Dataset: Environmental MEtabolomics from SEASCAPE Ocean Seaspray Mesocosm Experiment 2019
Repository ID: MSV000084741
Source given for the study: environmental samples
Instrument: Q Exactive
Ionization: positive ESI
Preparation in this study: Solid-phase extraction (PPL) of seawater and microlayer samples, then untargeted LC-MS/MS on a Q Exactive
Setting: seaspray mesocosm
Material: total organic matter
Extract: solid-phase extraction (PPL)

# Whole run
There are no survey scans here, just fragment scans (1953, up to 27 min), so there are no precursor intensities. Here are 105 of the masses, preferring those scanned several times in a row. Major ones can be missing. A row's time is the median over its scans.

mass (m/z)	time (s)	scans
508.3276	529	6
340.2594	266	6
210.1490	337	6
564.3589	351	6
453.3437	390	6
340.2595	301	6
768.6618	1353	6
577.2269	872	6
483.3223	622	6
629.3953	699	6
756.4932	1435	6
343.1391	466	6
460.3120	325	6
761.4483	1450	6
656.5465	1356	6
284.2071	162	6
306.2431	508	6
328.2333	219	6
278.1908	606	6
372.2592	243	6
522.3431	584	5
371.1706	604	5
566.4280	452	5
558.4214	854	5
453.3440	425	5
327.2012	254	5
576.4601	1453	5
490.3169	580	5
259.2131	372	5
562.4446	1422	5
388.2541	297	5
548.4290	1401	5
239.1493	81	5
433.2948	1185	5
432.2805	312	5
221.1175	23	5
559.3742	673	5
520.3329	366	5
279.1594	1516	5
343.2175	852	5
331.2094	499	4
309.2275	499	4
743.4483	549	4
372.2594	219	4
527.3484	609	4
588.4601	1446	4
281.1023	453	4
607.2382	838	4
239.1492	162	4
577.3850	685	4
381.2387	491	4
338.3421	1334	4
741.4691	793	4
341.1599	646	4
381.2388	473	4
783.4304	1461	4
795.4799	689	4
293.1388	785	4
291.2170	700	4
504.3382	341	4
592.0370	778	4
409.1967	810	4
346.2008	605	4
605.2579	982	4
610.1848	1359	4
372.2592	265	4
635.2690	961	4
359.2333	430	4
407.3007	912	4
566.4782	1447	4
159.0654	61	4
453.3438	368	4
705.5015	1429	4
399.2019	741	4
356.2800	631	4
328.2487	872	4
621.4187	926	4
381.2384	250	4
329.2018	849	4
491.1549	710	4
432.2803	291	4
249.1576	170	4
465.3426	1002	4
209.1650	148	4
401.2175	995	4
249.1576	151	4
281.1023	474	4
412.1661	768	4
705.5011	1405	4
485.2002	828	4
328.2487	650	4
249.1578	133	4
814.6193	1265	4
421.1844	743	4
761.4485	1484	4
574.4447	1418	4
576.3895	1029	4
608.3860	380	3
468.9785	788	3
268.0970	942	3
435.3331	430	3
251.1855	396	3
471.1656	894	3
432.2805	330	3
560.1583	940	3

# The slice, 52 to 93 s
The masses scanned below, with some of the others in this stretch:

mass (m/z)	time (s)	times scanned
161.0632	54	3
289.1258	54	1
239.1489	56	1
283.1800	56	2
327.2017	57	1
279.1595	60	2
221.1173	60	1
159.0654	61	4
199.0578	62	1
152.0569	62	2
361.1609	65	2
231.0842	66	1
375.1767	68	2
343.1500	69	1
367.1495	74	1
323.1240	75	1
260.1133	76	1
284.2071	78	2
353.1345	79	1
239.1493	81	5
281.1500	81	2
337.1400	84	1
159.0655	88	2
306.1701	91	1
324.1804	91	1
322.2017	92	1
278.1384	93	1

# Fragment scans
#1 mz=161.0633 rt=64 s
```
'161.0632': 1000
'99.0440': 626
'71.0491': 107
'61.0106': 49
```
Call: Fragments: 99.0440 C5H7O2+, 71.0491 C4H7O+, 61.0106 C2H5S+. Ion formula probably C7H13O2S+. Estimated probability 0.84.
Ranked candidates for C7H13O2S [M]+:
- 10% [(E)-4-methoxy-4-oxobut-2-enyl]-dimethylsulfanium, COC(=O)C=CC[S+](C)C
- 5% C=C(C[S+](C)C)C(=O)OC (in silico)
- 4% CC(=O)C(=O)CC[S+](C)C (in silico)
- 81% none of these

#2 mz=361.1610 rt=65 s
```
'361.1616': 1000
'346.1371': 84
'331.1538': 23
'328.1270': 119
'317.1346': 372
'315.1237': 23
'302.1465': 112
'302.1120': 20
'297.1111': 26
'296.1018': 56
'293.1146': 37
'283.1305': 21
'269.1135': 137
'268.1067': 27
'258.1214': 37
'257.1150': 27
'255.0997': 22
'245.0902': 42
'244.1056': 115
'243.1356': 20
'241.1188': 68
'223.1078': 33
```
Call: Assigned product ions: 317.1346 C13H21N2O7+, 269.1135 C12H17N2O5+, 241.1188 C11H17N2O4+, 223.1078 C11H15N2O3+. Ion C15H25N2O8+, likely [M+H]+ of C15H24N2O8; structure open. Estimated probability 0.98.
Ranked candidates for C15H24N2O8 [M+H]+:
- 6% COC1=C(NC(C(=O)O)C(C)O)CC(O)(CO)CC1=NC=C(O)CO (in silico)
- 4% COC1=C(NCC(C)=O)CC(O)(CO)C(O)C1=NC(C(=O)O)C(C)O
- 90% none of these

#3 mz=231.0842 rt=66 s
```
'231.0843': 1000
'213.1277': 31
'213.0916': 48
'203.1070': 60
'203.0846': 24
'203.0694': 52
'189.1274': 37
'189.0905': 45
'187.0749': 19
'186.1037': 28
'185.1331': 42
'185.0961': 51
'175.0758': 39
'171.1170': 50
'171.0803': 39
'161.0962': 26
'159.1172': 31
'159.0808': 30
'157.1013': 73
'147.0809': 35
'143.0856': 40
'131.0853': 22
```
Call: Small ions: 171.1170 C13H15+, 159.1172 C12H15+, 157.1013 C12H13+, 143.0856 C11H11+, 131.0853 C10H11+.

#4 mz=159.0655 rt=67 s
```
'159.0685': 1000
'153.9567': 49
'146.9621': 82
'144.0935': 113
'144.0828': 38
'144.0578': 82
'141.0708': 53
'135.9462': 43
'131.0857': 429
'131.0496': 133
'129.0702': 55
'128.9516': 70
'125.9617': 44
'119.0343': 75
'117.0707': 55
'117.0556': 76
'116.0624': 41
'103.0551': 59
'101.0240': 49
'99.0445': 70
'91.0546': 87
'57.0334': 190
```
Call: Mass differences fit C2H2O to 117.0556, C2H4O2 to 99.0445. Small ions: 119.0343 C4H7O4+, 101.0240 C4H5O3+, 99.0445 C5H7O2+, 91.0546 C7H7+, 57.0334 C3H5O+.

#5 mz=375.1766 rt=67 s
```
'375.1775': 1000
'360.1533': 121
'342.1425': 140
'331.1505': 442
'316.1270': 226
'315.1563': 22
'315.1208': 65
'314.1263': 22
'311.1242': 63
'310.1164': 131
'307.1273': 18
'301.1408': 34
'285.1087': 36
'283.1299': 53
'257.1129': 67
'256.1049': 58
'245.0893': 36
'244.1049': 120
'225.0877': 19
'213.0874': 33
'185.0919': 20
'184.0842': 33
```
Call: Assigned product ions: 331.1505 C14H23N2O7+, 311.1242 C14H19N2O6+, 257.1129 C11H17N2O5+. Ion C16H27N2O8+, likely [M+H]+ of C16H26N2O8; structure open. Estimated probability 0.85.

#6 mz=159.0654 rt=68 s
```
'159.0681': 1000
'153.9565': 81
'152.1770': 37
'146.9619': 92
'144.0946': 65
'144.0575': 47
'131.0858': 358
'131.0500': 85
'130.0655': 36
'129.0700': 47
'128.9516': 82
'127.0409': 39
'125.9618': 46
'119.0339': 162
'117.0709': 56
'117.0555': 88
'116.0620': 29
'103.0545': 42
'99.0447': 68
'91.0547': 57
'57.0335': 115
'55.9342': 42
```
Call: Mass differences fit C2H2O to 117.0555, C2H4O2 to 99.0447. Small ions: 119.0339 C4H7O4+, 99.0447 C5H7O2+, 91.0547 C7H7+, 57.0335 C3H5O+.

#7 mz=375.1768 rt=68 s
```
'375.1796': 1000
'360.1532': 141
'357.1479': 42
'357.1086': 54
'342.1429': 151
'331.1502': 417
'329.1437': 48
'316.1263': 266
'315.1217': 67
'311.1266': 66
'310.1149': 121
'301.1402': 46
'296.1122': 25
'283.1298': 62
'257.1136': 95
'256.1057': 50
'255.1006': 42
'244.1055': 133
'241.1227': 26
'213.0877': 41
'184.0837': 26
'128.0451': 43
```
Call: Formula candidates: C16H27N2O8+ 0.30.

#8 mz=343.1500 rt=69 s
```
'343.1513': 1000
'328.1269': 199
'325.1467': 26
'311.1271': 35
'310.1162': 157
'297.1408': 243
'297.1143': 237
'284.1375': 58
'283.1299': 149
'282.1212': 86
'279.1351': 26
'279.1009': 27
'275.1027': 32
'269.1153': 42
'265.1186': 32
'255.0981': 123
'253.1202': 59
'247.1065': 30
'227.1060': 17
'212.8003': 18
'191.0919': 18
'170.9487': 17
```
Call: Assigned product ions: 283.1299 C13H19N2O5+, 255.0981 C11H15N2O5+. Ion C15H23N2O7+, likely [M+H]+ of C15H22N2O7; structure open. Estimated probability 0.96. Class: Carboxylic acids and derivatives.

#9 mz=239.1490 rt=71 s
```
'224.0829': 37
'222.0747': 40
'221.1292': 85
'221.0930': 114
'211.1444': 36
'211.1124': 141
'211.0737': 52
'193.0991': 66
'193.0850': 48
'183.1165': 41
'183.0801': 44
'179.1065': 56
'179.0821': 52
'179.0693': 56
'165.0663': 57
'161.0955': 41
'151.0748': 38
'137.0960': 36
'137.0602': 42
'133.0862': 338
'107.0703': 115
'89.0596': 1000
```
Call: Formula candidates: C10H23O6+ 0.59. Top candidate: [M+H]+ of C10H22O6. Under C10H23O6+: fragments: 137.0602 C8H9O2+, 133.0862 C6H13O3+, 107.0703 C4H11O3+, 89.0596 C4H9O2+.

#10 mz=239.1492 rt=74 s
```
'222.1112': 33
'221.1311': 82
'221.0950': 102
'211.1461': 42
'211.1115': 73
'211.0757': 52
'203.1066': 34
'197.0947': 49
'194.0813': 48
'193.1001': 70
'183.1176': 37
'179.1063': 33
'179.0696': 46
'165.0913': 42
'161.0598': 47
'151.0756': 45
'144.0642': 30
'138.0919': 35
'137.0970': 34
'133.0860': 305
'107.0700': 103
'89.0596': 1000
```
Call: Formula candidates: C10H23O6+ 0.45. Small ions: 133.0860 C6H13O3+, 107.0700 C4H11O3+, 89.0596 C4H9O2+.

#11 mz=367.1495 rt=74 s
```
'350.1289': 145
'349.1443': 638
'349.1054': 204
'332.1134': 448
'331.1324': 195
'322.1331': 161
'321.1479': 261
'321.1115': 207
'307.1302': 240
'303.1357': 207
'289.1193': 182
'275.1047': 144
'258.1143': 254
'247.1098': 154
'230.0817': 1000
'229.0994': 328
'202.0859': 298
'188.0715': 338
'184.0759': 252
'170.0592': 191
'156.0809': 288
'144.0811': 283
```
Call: Small ions: 156.0809 C11H10N+, 144.0811 C10H10N+.

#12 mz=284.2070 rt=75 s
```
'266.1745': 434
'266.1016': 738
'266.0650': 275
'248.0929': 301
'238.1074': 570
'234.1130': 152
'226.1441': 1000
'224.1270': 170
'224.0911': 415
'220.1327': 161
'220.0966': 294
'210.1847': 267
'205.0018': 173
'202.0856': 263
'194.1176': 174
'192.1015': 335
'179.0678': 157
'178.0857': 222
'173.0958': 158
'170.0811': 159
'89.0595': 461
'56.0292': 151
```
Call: Ion formula probably C12H30NO6+. This scan alone may not settle the call.

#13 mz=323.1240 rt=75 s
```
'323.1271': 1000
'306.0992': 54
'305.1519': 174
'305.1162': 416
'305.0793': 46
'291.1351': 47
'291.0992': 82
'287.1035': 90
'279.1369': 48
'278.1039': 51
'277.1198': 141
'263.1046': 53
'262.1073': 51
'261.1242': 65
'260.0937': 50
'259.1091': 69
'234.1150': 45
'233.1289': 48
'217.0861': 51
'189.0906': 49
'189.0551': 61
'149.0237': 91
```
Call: Mass differences fit 2 H2O to 287.1035.

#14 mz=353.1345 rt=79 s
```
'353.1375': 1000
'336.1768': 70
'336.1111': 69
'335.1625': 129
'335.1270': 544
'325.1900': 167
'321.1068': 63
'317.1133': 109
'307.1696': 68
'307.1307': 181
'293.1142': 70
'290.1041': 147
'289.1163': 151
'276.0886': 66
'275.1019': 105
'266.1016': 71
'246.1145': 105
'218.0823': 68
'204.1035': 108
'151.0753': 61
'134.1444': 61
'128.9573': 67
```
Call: Mass differences fit 2 H2O to 317.1133, C2H4O2 to 293.1142.

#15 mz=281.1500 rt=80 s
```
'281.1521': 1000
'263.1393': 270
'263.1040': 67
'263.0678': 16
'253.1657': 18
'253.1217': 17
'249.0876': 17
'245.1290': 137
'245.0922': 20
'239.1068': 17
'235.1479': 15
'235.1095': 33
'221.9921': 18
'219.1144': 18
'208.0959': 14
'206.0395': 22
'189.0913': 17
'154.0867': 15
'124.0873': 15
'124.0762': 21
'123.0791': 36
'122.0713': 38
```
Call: Formula candidates: C14H21N2O4+ 0.96. Top candidate: [M+H]+ of C14H20N2O4. Under C14H21N2O4+: peaks explained: 263.1393 C14H19N2O3+, 245.1290 C14H17N2O2+, 208.0959 C11H14NO3+, 189.0913 C12H13O2+, 154.0867 C8H12NO2+, 124.0762 C7H10NO+. Mass differences fit H2O to 263.1393, 2 H2O to 245.1290.

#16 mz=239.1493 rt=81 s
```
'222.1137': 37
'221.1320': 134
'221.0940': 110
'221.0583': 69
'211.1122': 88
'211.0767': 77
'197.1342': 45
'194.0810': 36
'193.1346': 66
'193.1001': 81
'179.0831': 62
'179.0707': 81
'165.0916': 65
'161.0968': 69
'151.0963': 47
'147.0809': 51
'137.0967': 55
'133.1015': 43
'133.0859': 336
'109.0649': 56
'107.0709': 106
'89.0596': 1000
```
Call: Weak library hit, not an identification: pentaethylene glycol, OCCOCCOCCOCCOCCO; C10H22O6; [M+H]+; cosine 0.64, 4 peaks. Formula candidates: C10H23O6+ 0.51. Top candidate: [M+H]+ of C10H22O6. Under C10H23O6+: fragment formulas: 151.0963 C6H15O4+, 137.0967 C9H13O+, 133.0859 C6H13O3+, 109.0649 C7H9O+, 107.0709 C4H11O3+, 89.0596 C4H9O2+.

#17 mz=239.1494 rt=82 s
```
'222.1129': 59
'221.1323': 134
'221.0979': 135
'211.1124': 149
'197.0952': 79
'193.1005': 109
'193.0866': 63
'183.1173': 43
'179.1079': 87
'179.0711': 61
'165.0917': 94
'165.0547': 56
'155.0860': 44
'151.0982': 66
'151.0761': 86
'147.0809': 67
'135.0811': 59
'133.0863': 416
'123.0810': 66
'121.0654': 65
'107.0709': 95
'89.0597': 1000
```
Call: Formula candidates: C10H23O6+ 0.49. Small ions: 151.0982 C7H11N4+, 133.0863 C6H13O3+, 107.0709 C4H11O3+, 89.0597 C4H9O2+.

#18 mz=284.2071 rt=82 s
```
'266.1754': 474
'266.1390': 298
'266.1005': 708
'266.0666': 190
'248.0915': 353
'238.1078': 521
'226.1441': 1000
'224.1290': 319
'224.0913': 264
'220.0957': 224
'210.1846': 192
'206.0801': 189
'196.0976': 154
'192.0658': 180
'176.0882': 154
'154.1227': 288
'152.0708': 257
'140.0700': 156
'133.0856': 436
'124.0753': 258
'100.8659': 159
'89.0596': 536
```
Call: Composition C12H30NO6+; not identified further. This scan alone may not settle the call.

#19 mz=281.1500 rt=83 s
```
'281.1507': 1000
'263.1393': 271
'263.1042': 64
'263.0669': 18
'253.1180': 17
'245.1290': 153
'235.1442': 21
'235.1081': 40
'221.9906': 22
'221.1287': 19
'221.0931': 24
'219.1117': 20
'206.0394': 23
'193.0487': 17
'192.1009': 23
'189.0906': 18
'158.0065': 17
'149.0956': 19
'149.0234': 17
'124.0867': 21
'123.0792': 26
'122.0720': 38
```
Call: Fragment formulas: 263.1393 C14H19N2O3+, 245.1290 C14H17N2O2+, 235.1081 C12H15N2O3+, 221.0931 C11H13N2O3+. Ion formula probably C14H21N2O4+. Estimated probability 0.59.

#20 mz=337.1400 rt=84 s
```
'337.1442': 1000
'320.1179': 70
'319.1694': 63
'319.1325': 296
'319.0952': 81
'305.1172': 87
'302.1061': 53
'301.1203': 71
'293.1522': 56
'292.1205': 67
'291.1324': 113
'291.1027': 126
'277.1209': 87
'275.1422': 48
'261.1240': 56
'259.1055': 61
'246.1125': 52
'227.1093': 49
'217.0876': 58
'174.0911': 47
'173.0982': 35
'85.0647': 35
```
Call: Small ions: 85.0647 C5H9O+.

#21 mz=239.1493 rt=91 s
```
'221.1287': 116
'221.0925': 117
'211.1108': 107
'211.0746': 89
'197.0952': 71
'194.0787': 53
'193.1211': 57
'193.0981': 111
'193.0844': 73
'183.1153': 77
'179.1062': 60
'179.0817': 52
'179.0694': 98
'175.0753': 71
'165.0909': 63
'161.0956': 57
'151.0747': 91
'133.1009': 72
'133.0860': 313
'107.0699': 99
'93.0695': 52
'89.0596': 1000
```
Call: Formula candidates: C10H23O6+ 0.20. Small ions: 133.0860 C6H13O3+, 107.0699 C4H11O3+, 89.0596 C4H9O2+.

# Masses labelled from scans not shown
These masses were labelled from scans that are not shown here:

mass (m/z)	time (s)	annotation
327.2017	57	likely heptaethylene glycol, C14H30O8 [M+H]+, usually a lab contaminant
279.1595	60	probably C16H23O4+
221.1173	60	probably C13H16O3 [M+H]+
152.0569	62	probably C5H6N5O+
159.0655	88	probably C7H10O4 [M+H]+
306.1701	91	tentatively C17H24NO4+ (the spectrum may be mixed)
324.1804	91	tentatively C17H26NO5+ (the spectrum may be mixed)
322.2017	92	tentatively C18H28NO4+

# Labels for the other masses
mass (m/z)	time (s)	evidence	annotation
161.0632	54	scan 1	tentatively C7H13O2S+
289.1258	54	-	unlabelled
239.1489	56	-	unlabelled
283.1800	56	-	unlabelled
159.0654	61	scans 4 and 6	unlabelled
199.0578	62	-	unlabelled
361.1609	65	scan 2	probably C15H24N2O8 [M+H]+
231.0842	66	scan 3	unlabelled
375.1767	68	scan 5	probably C16H26N2O8 [M+H]+
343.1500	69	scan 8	probably C15H22N2O7 [M+H]+
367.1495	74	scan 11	unlabelled
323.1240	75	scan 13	unlabelled
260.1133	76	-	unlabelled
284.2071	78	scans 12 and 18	tentatively C12H30NO6+
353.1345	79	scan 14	unlabelled
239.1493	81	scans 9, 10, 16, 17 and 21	unlabelled
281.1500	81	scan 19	tentatively C14H21N2O4+
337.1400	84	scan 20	unlabelled
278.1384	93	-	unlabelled